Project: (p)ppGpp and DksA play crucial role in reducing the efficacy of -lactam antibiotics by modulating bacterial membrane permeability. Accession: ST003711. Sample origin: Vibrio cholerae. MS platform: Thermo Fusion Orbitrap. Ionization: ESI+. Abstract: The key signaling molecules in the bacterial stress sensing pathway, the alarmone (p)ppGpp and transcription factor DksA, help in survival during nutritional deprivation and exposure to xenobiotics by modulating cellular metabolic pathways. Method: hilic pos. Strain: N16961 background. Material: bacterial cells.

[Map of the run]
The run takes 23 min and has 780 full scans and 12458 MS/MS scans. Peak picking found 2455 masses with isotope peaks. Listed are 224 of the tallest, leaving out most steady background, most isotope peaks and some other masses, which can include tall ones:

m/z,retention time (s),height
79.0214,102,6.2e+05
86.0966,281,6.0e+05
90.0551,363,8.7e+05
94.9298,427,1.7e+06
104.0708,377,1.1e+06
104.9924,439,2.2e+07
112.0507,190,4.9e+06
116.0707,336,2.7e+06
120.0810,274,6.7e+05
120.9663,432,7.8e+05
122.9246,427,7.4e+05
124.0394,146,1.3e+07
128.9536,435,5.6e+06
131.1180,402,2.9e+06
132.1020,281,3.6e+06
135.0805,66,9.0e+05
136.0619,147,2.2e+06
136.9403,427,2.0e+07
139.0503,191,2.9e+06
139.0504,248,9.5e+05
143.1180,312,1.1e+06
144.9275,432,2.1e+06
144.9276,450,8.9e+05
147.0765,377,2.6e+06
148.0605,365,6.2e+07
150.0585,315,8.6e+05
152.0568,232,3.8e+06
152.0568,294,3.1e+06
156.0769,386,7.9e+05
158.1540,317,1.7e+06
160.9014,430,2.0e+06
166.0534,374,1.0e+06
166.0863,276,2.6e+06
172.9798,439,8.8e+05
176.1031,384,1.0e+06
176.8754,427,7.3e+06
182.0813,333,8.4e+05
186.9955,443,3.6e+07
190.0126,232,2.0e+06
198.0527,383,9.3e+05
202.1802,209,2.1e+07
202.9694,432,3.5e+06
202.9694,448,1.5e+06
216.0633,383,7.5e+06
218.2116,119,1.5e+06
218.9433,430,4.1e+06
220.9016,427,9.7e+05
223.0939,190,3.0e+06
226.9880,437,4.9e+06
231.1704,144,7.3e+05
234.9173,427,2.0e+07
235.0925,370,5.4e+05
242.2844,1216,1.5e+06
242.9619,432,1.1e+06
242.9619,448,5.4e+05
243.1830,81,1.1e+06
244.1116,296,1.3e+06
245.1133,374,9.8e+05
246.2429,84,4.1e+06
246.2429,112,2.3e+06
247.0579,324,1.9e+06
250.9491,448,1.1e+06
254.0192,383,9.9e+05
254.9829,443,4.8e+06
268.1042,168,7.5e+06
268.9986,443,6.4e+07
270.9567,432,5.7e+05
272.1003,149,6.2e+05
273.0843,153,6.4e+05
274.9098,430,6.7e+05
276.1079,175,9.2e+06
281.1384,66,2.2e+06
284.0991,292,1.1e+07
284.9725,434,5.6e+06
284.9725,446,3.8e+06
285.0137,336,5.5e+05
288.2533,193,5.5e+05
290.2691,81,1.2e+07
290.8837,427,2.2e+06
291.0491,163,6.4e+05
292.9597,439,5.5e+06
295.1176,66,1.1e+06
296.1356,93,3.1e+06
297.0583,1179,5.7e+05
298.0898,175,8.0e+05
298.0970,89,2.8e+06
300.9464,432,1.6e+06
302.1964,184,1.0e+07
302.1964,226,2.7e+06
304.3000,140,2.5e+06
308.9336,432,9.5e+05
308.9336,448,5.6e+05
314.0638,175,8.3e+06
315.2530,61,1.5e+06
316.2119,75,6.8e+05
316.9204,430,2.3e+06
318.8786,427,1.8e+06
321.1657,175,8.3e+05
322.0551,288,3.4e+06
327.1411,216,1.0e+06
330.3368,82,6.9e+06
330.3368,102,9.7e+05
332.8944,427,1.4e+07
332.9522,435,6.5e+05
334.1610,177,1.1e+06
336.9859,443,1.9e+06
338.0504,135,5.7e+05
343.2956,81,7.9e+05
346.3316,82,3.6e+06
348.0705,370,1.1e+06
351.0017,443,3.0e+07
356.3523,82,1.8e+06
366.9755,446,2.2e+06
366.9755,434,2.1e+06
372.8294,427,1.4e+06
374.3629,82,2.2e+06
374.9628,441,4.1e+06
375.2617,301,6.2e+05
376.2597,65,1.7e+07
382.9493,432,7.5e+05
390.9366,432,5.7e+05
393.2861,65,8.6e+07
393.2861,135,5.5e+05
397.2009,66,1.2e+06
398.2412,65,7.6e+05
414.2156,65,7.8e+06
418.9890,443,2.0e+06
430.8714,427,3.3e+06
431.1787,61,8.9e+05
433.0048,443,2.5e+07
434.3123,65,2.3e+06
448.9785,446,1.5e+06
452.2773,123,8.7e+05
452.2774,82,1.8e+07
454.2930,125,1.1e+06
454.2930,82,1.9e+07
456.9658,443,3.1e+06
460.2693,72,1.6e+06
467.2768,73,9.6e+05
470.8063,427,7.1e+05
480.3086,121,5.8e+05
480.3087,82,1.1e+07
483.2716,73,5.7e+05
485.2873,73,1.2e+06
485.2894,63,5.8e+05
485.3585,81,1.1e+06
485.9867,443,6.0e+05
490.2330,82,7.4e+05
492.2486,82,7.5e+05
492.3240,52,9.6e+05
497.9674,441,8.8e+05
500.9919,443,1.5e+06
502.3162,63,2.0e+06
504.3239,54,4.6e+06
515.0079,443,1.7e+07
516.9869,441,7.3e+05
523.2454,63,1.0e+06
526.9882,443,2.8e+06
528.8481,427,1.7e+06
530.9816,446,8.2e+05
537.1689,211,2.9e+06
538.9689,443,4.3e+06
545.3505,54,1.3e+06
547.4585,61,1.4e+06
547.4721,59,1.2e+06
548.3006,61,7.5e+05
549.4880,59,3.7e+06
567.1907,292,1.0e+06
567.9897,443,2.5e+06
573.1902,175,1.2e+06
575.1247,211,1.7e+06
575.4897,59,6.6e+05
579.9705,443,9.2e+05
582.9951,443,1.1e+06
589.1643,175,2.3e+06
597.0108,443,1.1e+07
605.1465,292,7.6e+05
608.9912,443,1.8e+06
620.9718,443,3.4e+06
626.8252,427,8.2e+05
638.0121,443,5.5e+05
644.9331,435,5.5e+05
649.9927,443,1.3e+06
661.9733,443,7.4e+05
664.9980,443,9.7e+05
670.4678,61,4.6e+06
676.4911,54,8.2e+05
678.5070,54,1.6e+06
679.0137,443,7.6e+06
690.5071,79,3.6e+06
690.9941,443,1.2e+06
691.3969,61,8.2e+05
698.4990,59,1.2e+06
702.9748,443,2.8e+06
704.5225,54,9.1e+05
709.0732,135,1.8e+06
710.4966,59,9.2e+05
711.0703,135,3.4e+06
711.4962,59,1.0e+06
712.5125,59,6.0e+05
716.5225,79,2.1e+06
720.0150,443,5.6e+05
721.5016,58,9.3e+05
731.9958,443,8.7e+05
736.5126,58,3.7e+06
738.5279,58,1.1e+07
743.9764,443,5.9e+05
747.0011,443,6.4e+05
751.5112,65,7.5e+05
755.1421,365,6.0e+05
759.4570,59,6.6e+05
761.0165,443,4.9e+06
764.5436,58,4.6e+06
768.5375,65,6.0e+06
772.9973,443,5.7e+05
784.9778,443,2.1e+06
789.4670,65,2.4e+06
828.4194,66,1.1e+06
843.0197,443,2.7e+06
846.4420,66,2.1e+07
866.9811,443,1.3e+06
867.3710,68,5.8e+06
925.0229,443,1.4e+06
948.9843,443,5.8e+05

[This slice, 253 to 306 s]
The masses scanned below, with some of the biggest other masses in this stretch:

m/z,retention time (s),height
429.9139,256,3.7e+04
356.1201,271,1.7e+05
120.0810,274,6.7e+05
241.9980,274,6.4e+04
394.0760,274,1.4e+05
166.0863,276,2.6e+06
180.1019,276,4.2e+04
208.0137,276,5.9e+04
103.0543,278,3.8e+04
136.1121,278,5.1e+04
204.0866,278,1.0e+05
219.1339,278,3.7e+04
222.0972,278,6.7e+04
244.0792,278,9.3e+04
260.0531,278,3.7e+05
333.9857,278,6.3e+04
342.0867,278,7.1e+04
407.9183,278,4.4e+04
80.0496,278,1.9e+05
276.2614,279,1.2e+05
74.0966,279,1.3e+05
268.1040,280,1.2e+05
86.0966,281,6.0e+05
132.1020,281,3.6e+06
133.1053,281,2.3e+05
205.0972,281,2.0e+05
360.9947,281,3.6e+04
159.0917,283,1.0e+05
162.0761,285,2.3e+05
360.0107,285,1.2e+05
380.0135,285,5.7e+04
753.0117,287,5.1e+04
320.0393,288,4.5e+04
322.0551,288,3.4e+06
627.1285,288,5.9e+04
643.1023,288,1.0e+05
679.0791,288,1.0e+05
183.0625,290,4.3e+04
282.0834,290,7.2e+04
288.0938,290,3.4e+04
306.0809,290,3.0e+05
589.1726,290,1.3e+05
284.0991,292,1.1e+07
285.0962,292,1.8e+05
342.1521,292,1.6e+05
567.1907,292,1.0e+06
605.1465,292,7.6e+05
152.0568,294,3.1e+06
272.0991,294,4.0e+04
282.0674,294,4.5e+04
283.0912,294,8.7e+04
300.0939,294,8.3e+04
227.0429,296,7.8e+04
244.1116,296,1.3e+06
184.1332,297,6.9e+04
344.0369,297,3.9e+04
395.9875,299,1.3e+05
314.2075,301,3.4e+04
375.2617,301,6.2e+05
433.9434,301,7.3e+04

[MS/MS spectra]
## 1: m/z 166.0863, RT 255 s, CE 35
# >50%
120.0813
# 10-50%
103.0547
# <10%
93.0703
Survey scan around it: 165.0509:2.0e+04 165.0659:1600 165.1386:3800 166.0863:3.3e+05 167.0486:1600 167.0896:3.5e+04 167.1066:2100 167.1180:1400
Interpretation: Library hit: Phenylalanine; C9H11NO2; [M+H]+; NC(Cc1ccccc1)C(=O)O.
Annotated peaks: 120.0813 C8H10N+ | 103.0547 C8H7+ | 93.0703 C7H9+

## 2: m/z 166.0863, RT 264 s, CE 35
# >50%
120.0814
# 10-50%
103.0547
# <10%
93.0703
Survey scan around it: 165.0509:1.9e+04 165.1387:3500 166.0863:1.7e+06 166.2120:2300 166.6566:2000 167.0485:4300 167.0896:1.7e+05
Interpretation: Level 2: Phenylalanine | C9H11NO2 | [M+H]+ | c1ccc(CC(N)C(=O)O)cc1.
Annotated peaks: 120.0814 C8H10N+ | 103.0547 C8H7+ | 93.0703 C7H9+

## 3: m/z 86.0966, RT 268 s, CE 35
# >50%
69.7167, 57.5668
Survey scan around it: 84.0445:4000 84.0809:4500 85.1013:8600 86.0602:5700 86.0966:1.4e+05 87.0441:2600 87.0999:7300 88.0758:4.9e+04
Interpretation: Best ion formula, uncertain: C5H12N+. This scan alone may not settle the call. Some main peaks are unassigned, so the spectrum may be mixed.

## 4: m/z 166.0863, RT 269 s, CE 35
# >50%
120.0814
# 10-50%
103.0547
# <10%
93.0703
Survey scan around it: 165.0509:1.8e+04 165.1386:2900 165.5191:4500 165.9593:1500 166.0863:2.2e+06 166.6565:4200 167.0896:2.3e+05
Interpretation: Neutral formula C9H11NO2 ([M+H]+); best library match Phenylalanine, SMILES NC(Cc1ccccc1)C(=O)O.
Annotated peaks: 120.0814 C8H10N+ | 103.0547 C8H7+ | 93.0703 C7H9+

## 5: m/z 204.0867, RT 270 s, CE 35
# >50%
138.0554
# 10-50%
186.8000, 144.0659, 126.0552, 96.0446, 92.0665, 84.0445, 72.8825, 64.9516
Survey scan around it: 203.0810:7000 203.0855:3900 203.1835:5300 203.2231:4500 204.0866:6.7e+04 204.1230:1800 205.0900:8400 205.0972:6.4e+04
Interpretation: Likely N-acetylglucosamine, CC(=O)NC1C(O)OC(CO)C(O)C1O or a close isomer (C8H15NO6, [M+H-H2O]+). Likely class: Organooxygen compounds.
Annotated peaks: 144.0659 C6H10NO3+ | 138.0554 C7H8NO2+ | 126.0552 C6H8NO2+ | 96.0446 C5H6NO+ | 84.0445 C4H6NO+
Chance of each structure for C8H15NO6 [M+H-H2O]+: 44% N-acetylglucosamine, CC(=O)NC1C(O)OC(CO)C(O)C1O | 5% N-Acetyl-D-Mannosamine, CC(=O)NC(C=O)C(O)C(O)C(O)CO | 51% not listed

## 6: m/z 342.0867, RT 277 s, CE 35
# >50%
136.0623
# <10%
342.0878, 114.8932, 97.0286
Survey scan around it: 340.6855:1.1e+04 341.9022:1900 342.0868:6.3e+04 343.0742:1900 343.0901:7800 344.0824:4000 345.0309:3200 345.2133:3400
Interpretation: Formula: undetermined. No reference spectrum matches.

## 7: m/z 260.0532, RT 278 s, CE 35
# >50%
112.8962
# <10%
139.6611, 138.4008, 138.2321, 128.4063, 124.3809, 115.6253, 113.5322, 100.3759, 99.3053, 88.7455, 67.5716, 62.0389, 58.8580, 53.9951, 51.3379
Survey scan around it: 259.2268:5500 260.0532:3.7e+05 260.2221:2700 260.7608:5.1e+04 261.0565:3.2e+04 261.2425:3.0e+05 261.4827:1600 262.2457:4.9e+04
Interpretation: Best ion formula, uncertain: C6H15NO8P+. This scan alone may not settle the call. Some main peaks are unassigned, so the spectrum may be mixed.

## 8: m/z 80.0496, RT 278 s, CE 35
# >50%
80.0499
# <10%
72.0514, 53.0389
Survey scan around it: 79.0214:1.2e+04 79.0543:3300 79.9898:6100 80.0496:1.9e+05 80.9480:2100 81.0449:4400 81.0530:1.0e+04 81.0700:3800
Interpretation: Ion formula C5H6N+; adduct and structure open. This scan alone may not settle the call.
Annotated peaks: 80.0499 C5H6N+ precursor | 53.0389 C4H5+

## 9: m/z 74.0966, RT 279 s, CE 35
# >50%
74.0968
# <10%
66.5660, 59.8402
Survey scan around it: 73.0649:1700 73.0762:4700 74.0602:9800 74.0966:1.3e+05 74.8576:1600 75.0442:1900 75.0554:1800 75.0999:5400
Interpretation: Best ion formula, uncertain: C4H12N+. This scan alone may not settle the call.

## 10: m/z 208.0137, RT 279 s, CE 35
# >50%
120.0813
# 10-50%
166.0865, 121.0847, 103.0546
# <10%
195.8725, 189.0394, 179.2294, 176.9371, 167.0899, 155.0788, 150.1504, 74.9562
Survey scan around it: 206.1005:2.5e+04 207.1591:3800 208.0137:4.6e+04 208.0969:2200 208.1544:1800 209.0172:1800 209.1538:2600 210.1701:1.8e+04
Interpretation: Formula: undetermined. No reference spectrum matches.

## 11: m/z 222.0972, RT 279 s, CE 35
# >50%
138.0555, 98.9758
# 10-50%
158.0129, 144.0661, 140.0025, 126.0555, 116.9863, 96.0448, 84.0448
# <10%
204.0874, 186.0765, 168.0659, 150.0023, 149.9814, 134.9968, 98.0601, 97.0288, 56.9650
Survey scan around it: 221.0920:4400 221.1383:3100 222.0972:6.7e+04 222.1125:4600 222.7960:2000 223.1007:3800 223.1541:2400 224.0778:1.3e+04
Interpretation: Elutes with scan 5, and together they fit one molecule, C8H15NO6, as [M+H-H2O]+ there and [M+H]+ here. That would make the ion C8H16NO6+.

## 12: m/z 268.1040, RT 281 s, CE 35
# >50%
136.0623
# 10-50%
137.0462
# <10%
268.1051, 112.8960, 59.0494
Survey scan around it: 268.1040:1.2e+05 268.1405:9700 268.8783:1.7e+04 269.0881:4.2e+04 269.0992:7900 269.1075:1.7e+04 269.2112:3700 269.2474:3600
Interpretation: [M+H]+ of C10H13N5O4, probably Adenosine, Nc1ncnc2c1ncn2C1OC(CO)C(O)C1O. Likely class: Purine nucleosides.
Annotated peaks: 268.1051 C10H14N5O4+ precursor | 137.0462 C5H5N4O+ | 136.0623 C5H6N5+ protonated adenine | 59.0494 C3H7O+
Chance of each structure for C10H13N5O4 [M+H]+: 82% Adenosine, Nc1ncnc2c1ncn2C1OC(CO)C(O)C1O | 18% not listed

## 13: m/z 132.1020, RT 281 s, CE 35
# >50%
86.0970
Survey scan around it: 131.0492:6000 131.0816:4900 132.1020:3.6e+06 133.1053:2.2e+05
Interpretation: Ion C6H14NO2+, likely [M+H]+ of C6H13NO2; structure open. This scan alone may not settle the call.
Annotated peaks: 86.0970 C5H12N+
Chance of each structure for C6H13NO2 [M+H]+: 28% Leucine, CC(C)CC(N)C(=O)O | 7% Isoleucine, CCC(C)C(N)C(=O)O | 4% Norleucine, CCCCC(N)C(=O)O | 61% not listed

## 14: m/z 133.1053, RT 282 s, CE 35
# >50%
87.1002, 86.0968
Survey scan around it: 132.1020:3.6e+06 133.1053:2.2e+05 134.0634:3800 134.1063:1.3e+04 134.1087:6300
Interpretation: Ion formula C6H14NO2+; adduct and structure open. The selected precursor is its M+1 isotope peak.

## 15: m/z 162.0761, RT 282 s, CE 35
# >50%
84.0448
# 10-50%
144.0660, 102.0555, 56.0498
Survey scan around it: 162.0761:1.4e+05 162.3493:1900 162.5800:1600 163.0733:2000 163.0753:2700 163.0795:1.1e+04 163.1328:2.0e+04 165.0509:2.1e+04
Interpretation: Tentatively methyl glutamate, COC(=O)C(N)CCC(=O)O or a related isomer (C6H11NO4, [M+H]+).
Annotated peaks: 144.0660 C6H10NO3+ | 102.0555 C4H8NO2+ | 84.0448 C4H6NO+ | 56.0498 C3H6N+
Chance of each structure for C6H11NO4 [M+H]+: 49% methyl glutamate, COC(=O)C(N)CCC(=O)O | 51% not listed

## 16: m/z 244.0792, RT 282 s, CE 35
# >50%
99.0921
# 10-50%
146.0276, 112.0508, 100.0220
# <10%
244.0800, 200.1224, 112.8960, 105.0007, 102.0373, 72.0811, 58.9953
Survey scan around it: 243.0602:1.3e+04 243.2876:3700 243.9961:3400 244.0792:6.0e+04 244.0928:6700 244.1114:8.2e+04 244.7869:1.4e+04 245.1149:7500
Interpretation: Ion formula C8H15NNaO6+; adduct and structure open. This ion alone may not settle the call. Some main peaks are unassigned, so the spectrum may be mixed. The spectrum may be mixed.

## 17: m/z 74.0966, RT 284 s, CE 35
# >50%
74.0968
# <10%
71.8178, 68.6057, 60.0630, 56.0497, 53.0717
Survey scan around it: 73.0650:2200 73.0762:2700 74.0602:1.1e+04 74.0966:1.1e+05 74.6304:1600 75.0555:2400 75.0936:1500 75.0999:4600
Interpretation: Best ion formula, uncertain: C4H12N+.

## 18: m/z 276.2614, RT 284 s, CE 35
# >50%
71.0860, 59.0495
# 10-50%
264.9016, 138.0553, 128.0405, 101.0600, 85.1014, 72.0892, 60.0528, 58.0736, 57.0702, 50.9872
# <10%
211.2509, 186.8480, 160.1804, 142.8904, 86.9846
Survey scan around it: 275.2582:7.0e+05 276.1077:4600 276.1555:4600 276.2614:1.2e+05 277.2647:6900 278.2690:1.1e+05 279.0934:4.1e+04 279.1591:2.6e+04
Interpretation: Ion C16H35O3+, likely [M+H]+ of C16H34O3; structure open. The selected precursor is its M+1 isotope peak.

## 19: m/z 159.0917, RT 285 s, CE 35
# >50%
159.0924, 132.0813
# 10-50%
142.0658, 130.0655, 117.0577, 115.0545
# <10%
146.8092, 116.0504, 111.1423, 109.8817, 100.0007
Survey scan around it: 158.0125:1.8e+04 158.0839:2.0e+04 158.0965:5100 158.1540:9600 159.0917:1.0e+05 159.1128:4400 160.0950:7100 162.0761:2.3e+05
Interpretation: Ion C10H11N2+, likely [M+H]+ of C10H10N2; structure open.
Annotated peaks: 159.0924 C10H11N2+ precursor | 142.0658 C10H8N+ | 132.0813 C9H10N+ | 130.0655 C9H8N+ | 117.0577 C8H7N+• | 116.0504 C8H6N+ | 115.0545 C9H7+
Chance of each structure for C10H10N2 [M+H]+: 15% 1,2,3,4-tetrahydropyrrolo[2,3-b]indole, c1ccc2c3c([nH]c2c1)NCC3 | 85% not listed

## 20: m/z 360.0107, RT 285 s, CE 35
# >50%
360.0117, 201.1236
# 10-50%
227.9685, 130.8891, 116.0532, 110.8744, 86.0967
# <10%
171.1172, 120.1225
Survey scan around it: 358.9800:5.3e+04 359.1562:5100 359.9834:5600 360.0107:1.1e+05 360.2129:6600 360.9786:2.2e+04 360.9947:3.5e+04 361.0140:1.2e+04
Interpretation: Losses from the precursor: C5H8O4 to 227.9685. Formula: undetermined. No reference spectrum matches.

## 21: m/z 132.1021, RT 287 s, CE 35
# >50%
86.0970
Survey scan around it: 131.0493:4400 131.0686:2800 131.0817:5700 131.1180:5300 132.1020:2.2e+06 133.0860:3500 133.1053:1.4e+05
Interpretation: Ion C6H14NO2+, likely [M+H]+ of C6H13NO2; structure open.
Annotated peaks: 86.0970 C5H12N+
Chance of each structure for C6H13NO2 [M+H]+: 47% Leucine, CC(C)CC(N)C(=O)O | 12% Isoleucine, CCC(C)C(N)C(=O)O | 3% Norleucine, CCCCC(N)C(=O)O | 38% not listed

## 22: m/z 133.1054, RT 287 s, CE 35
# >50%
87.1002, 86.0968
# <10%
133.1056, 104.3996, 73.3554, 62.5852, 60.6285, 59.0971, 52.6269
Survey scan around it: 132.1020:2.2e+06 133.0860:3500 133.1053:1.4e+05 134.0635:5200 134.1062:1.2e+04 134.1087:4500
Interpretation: Ion formula C6H14NO2+; adduct and structure open. The selected precursor is its M+1 isotope peak.

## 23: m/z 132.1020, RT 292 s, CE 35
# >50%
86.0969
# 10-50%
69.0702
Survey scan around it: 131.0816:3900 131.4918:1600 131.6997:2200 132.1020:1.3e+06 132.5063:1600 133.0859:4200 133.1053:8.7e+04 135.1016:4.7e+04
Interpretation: Ion formula C6H14NO2+; adduct and structure open. May be an in-source fragment.
Annotated peaks: 86.0969 C5H12N+ | 69.0702 C5H9+

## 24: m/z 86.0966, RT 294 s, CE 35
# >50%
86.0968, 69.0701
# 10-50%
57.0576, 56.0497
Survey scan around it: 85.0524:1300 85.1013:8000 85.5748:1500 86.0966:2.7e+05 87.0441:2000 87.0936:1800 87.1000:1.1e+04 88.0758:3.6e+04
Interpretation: This mass peaks at the same time as that of scan 13, whose fragments include this mass, so it may be a piece broken off in the ion source. Without that clue: Ion C5H12N+, likely [M+H]+ of C5H11N; structure open.
Annotated peaks: 86.0968 C5H12N+ precursor | 69.0701 C5H9+ | 56.0497 C3H6N+
Chance of each structure for C5H11N [M+H]+: 6% pentan-2-imine, CCCC(C)=N | 6% 2-methylbutan-1-imine, CCC(C)C=N | 88% not listed

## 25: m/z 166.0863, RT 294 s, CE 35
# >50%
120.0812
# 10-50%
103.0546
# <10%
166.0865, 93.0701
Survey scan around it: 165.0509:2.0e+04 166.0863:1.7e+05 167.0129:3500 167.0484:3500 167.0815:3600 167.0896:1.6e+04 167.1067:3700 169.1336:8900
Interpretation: Phenylalanine, C9H11NO2, [M+H]+, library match (level 2). SMILES NC(Cc1ccccc1)C(=O)O.
Annotated peaks: 166.0865 C9H12NO2+ precursor | 120.0812 C8H10N+ | 103.0546 C8H7+ | 93.0701 C7H9+

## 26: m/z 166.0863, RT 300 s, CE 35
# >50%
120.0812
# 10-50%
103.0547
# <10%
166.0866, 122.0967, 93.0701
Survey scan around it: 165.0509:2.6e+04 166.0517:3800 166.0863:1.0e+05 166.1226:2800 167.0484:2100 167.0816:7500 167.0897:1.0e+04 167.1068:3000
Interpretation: C9H11NO2, seen as [M+H]+; assigned to Phenylalanine, NC(Cc1ccccc1)C(=O)O.
Annotated peaks: 166.0866 C9H12NO2+ precursor | 122.0967 C8H12N+ | 120.0812 C8H10N+ phenylalanine immonium | 103.0547 C8H7+ | 93.0701 C7H9+ (*Cc1ccccc1)
Chance of each structure for C9H11NO2 [M+H]+: 94% Phenylalanine, NC(Cc1ccccc1)C(=O)O | 6% not listed

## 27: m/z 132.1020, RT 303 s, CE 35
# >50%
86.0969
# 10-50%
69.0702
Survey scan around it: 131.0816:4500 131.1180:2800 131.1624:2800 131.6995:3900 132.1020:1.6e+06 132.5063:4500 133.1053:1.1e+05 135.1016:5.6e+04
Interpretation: Ion C6H14NO2+, likely [M+H]+ of C6H13NO2; structure open.
Annotated peaks: 86.0969 C5H12N+ | 69.0702 C5H9+
Chance of each structure for C6H13NO2 [M+H]+: 22% Isoleucine, CCC(C)C(N)C(=O)O | 7% Norleucine, CCCCC(N)C(=O)O | 71% not listed

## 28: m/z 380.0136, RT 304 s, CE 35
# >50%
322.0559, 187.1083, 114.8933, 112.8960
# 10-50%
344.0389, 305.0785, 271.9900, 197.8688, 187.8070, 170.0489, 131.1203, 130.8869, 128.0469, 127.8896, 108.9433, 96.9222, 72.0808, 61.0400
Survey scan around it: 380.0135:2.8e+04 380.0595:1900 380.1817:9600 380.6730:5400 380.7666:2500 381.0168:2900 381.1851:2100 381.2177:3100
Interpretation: Losses from the precursor: HCl to 344.0389. Formula: undetermined. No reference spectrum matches.

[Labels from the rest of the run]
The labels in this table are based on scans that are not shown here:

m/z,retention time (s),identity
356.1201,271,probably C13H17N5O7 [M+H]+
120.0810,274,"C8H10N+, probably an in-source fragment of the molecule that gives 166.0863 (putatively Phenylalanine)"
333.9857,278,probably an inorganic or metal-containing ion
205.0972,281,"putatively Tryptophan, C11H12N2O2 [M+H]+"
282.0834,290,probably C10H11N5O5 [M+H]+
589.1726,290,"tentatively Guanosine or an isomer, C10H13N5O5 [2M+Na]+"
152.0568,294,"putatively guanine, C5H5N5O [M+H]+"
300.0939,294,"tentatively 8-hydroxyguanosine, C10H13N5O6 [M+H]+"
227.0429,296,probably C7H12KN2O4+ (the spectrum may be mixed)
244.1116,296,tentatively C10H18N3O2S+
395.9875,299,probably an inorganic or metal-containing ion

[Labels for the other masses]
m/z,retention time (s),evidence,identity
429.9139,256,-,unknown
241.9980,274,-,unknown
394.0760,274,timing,probably [M+K]+ of the molecule that gives 356.1201 (C13H17N5O7)
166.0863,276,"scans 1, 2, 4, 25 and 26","putatively Phenylalanine, C9H11NO2 [M+H]+"
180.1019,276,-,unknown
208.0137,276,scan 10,unknown
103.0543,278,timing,probably an in-source fragment of the molecule that gives 166.0863 (putatively Phenylalanine)
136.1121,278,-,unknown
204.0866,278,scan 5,"likely N-acetylglucosamine or an isomer, C8H15NO6 [M+H-H2O]+"
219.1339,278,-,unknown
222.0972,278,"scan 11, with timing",probably [M+H]+ of the molecule that gives 204.0866 (likely N-acetylglucosamine or an isomer)
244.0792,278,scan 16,probably C8H15NNaO6+ (the spectrum may be mixed)
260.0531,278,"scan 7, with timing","tentatively C6H15NO8P+ (the spectrum may be mixed), though it may just be [M+K]+ of the molecule that gives 244.0792 (C8H15NO6)"
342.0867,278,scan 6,unknown
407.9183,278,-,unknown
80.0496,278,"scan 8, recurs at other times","probably C5H6N+ (perhaps background, or a peak's tail)"
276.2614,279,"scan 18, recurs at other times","perhaps an isotope peak of C16H35O3+ (perhaps background, or a peak's tail)"
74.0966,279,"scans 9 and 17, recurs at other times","tentatively C4H12N+ (perhaps background, or a peak's tail)"
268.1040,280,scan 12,"likely Adenosine, C10H13N5O4 [M+H]+"
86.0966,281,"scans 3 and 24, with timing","C5H12N+, probably an in-source fragment of the molecule that gives 132.1020 (C6H13NO2)"
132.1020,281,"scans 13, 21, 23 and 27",probably C6H13NO2 [M+H]+
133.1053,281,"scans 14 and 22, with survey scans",probably an isotope peak of 132.1020
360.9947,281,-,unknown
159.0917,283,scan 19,probably C10H10N2 [M+H]+
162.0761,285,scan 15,"tentatively methyl glutamate or an isomer, C6H11NO4 [M+H]+"
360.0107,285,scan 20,unknown
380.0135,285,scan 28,unknown
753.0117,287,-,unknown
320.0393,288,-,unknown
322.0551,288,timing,probably [M+K]+ of the molecule that gives 589.1726 (tentatively Guanosine or an isomer)
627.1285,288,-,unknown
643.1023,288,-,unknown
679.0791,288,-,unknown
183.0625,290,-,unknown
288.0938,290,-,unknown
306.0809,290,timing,probably [M+Na]+ of the molecule that gives 589.1726 (tentatively Guanosine or an isomer)
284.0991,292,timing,probably [M+H]+ of the molecule that gives 589.1726 (tentatively Guanosine or an isomer)
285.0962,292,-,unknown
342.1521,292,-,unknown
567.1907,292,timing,probably [2M+H]+ of the molecule that gives 589.1726 (tentatively Guanosine or an isomer)
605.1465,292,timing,probably [2M+K]+ of the molecule that gives 589.1726 (tentatively Guanosine or an isomer)
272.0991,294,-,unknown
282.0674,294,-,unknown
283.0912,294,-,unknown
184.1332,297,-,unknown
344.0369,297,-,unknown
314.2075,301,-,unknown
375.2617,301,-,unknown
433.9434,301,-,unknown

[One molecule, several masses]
- At 271 s, 2 masses probably come from one molecule, C13H17N5O7: 356.1201 [M+H]+ and 394.0760 [M+K]+.
- At 276 s, 3 masses probably come from one molecule, putatively Phenylalanine (C9H11NO2): 166.0863 [M+H]+, 103.0543 fragment and 120.0810 fragment.
- At 278 s, 2 masses probably come from one molecule, likely N-acetylglucosamine or an isomer (C8H15NO6): 204.0866 [M+H-H2O]+ and 222.0972 [M+H]+.
- At 281 s, 2 masses probably come from one molecule, C6H13NO2: 132.1020 [M+H]+ and 86.0966 fragment.
- At 290 s, 6 masses probably come from one molecule, tentatively Guanosine or an isomer (C10H13N5O5): 589.1726 [2M+Na]+, 284.0991 [M+H]+, 306.0809 [M+Na]+, 322.0551 [M+K]+, 567.1907 [2M+H]+ and 605.1465 [2M+K]+.